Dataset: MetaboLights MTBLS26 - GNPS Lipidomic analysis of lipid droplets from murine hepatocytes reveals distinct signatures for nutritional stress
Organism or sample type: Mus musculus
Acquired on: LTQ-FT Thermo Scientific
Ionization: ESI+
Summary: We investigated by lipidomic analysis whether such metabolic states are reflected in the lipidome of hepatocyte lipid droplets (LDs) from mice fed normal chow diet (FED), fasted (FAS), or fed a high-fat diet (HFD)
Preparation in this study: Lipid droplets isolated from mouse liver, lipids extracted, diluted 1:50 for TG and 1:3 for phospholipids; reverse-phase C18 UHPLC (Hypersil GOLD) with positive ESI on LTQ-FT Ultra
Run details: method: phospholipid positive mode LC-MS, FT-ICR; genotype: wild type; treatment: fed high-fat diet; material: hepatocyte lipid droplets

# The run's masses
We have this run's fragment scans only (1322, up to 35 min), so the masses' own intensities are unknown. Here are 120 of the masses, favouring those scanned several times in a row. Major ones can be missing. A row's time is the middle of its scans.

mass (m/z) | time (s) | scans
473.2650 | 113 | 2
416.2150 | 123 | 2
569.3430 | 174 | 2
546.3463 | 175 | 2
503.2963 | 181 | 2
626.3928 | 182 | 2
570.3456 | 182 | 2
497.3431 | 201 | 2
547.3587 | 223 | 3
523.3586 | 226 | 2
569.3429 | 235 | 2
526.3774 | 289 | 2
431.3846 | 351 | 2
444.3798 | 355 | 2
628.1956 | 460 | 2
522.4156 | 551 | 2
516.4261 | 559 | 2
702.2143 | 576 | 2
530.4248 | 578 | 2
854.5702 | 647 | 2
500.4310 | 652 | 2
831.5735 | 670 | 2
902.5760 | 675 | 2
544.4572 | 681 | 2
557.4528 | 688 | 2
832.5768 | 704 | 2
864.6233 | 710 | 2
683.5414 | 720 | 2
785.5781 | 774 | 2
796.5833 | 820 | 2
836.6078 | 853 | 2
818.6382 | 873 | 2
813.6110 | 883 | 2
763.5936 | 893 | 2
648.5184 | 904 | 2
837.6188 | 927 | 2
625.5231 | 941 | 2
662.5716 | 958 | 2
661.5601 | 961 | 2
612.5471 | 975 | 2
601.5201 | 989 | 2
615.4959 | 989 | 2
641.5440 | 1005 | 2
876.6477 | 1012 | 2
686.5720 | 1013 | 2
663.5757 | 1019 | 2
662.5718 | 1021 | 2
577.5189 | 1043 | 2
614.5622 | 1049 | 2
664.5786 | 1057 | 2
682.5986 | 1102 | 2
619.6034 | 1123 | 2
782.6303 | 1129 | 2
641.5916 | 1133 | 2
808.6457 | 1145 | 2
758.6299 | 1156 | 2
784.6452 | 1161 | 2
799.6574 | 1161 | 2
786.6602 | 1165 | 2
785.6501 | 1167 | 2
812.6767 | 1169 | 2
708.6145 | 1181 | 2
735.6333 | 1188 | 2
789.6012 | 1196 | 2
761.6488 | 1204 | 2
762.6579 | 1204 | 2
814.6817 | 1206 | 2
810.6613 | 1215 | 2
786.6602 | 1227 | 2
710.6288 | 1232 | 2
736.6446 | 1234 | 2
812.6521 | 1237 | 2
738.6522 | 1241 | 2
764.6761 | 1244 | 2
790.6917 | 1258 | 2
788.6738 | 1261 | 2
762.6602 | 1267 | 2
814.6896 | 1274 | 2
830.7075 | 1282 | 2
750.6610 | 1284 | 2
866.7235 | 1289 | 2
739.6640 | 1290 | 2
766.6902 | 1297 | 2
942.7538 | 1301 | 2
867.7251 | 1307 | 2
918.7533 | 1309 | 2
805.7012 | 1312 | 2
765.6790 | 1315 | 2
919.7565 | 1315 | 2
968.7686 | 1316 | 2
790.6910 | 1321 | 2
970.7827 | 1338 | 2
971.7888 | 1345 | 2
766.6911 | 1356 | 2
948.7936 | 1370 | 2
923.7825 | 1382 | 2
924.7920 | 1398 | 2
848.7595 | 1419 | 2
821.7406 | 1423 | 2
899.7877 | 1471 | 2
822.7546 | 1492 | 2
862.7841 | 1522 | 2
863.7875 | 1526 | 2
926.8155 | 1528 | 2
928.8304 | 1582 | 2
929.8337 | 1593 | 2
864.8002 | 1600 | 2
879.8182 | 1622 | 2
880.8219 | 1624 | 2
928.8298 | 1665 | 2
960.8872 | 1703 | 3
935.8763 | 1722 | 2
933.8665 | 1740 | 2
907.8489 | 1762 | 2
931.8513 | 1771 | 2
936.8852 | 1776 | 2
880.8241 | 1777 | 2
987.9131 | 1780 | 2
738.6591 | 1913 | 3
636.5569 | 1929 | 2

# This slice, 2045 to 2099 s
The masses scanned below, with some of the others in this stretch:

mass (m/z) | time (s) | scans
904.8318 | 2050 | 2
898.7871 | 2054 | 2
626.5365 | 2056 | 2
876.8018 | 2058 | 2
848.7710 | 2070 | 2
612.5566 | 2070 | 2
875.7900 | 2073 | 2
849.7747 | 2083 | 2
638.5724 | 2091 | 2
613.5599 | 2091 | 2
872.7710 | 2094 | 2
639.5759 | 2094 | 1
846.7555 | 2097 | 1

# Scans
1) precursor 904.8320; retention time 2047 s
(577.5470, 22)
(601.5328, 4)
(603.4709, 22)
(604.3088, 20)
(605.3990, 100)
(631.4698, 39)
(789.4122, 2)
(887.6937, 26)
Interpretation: Tentative composition C57H110NO6+. Much of the strong signal is not assigned to this ion.

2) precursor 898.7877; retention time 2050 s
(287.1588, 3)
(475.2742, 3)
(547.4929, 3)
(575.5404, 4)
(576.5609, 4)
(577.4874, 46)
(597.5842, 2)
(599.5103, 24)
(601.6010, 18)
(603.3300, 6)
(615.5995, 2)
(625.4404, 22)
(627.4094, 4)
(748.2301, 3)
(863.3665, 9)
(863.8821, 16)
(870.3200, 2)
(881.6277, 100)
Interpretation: Tentative composition C57H104NO6+. Much of the strong signal is not assigned to this ion.

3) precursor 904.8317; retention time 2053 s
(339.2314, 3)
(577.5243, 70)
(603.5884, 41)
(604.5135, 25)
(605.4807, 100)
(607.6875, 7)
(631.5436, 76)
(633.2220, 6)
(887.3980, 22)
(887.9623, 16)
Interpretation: Tentative composition C57H110NO6+. Much of the strong signal is not assigned to this ion.

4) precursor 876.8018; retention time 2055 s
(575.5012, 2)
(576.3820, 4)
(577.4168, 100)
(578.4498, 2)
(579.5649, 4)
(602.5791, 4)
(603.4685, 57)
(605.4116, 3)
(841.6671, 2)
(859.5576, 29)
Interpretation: Tentative composition C55H106NO6+. Much of the strong signal is not assigned to this ion.

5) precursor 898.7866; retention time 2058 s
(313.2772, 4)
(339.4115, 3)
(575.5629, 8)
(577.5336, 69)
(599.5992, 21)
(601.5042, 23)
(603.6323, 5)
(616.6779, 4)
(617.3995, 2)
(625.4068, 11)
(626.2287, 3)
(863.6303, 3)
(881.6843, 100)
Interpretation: Tentative composition C57H104NO6+. Estimated probability 0.74.
Peak assignments: 577.5336 = C41H69O+; 599.5992 = C38H79O4+

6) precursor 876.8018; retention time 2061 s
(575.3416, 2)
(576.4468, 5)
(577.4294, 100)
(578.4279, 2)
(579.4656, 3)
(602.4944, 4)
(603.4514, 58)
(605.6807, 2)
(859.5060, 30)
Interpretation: Tentative composition C55H106NO6+. A better scan would help confirm this. Much of the strong signal is not assigned to this ion.

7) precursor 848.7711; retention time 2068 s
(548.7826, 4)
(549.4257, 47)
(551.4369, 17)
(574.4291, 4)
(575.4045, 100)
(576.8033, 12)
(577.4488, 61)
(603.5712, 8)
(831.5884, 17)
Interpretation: Tentative composition C53H102NO6+. A better scan would help confirm this. Much of the strong signal is not assigned to this ion.

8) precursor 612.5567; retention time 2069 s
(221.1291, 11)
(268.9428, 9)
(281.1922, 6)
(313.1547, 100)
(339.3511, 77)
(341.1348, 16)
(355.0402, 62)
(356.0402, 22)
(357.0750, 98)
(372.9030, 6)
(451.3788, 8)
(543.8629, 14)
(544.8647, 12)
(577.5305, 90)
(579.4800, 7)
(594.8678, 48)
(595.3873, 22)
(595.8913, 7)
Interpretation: Tentative composition C37H74NO5+. A better scan would help confirm this. Much of the strong signal is not assigned to this ion.

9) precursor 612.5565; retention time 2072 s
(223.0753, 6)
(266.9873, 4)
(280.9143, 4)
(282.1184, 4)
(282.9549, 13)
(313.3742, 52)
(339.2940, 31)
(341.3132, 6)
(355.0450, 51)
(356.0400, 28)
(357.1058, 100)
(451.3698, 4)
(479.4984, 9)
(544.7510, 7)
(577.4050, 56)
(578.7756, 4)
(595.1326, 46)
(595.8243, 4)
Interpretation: Tentative composition C37H74NO5+. Much of the strong signal is not assigned to this ion.

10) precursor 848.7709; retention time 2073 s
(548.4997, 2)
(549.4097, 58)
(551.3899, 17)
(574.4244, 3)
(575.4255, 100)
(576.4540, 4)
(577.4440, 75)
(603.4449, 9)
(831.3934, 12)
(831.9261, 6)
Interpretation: Tentative composition C53H102NO6+. A better scan would help confirm this. Much of the strong signal is not assigned to this ion.

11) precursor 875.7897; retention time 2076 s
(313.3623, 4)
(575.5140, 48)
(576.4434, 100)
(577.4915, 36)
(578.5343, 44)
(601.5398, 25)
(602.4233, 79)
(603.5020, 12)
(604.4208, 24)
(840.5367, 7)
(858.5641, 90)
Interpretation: Tentative composition C55H104NO6+. What was isolated is the M+1 isotope of that ion.

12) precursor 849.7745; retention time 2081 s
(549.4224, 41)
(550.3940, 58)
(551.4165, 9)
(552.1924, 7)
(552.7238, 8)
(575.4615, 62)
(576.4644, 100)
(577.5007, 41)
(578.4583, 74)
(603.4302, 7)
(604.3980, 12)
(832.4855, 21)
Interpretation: Tentative composition C53H102NO6+. What was isolated is the M+1 isotope of that ion.

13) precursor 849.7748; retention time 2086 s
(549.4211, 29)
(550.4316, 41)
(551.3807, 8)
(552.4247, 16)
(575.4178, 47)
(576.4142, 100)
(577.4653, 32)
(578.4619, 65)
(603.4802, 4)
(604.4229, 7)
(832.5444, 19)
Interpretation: Tentative composition C53H102NO6+. What was isolated is the M+1 isotope of that ion.

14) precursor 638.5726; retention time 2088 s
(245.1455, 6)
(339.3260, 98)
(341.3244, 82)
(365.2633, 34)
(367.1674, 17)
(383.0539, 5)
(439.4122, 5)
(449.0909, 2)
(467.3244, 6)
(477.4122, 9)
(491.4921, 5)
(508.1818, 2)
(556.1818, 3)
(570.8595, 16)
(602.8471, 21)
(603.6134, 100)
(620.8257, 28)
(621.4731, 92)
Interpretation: Tentative composition C39H76NO5+. A better scan would help confirm this. Much of the strong signal is not assigned to this ion.

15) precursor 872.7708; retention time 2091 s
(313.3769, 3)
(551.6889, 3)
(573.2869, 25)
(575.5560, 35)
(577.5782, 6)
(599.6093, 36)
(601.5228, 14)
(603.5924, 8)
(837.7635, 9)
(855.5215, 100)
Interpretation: Tentative composition C55H102NO6+. Much of the strong signal is not assigned to this ion.

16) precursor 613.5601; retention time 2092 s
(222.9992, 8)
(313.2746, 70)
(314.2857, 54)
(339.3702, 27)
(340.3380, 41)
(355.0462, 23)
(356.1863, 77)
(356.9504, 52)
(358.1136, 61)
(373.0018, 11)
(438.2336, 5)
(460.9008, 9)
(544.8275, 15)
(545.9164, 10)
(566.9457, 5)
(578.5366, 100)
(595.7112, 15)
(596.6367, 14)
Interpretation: Tentative composition C37H74NO5+. What was isolated is the M+1 isotope of that ion.

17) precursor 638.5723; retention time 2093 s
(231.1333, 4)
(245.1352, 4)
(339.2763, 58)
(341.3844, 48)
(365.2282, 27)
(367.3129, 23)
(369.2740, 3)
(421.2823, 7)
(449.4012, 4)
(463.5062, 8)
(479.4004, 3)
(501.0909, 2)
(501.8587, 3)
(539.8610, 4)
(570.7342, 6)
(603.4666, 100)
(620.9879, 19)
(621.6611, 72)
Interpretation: Tentative composition C39H76NO5+. A better scan would help confirm this. Much of the strong signal is not assigned to this ion.

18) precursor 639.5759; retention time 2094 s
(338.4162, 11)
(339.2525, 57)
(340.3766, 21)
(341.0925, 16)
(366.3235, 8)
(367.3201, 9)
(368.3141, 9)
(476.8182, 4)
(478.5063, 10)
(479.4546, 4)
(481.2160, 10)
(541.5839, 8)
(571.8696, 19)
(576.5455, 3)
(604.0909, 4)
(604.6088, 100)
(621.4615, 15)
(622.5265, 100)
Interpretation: Tentative composition C39H76NO5+. What was isolated is the M+1 isotope of that ion.

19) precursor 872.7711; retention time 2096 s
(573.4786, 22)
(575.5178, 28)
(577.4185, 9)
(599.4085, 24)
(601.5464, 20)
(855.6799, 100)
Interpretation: Tentative composition C55H102NO6+. Much of the strong signal is not assigned to this ion.

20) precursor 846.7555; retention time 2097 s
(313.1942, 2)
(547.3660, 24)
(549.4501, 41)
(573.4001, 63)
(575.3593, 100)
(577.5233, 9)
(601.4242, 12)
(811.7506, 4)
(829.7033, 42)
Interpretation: Tentative composition C53H100NO6+. Much of the strong signal is not assigned to this ion.

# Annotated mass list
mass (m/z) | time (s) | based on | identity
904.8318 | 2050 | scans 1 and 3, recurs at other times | tentatively C57H110NO6+ (the spectrum may be mixed) (perhaps background, or a peak's tail)
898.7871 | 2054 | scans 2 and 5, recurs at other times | tentatively C57H104NO6+ (the spectrum may be mixed) (perhaps background, or a peak's tail)
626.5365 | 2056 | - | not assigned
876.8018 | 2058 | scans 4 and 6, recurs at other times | tentatively C55H106NO6+ (the spectrum may be mixed) (perhaps background, or a peak's tail)
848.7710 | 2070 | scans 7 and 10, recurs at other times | tentatively C53H102NO6+ (the spectrum may be mixed) (perhaps background, or a peak's tail)
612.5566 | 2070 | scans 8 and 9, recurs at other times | tentatively C37H74NO5+ (the spectrum may be mixed) (perhaps background, or a peak's tail)
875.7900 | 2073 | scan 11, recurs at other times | perhaps an isotope peak of C55H104NO6+ (perhaps background, or a peak's tail)
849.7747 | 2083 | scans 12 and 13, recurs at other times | perhaps an isotope peak of C53H102NO6+ (perhaps background, or a peak's tail)
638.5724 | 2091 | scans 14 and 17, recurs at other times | tentatively C39H76NO5+ (the spectrum may be mixed) (perhaps background, or a peak's tail)
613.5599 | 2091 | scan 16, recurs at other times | perhaps an isotope peak of C37H74NO5+ (perhaps background, or a peak's tail)
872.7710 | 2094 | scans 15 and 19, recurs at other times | tentatively C55H102NO6+ (the spectrum may be mixed) (perhaps background, or a peak's tail)
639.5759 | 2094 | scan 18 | perhaps an isotope peak of C39H76NO5+
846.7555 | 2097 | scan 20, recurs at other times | tentatively C53H100NO6+ (the spectrum may be mixed) (perhaps background, or a peak's tail)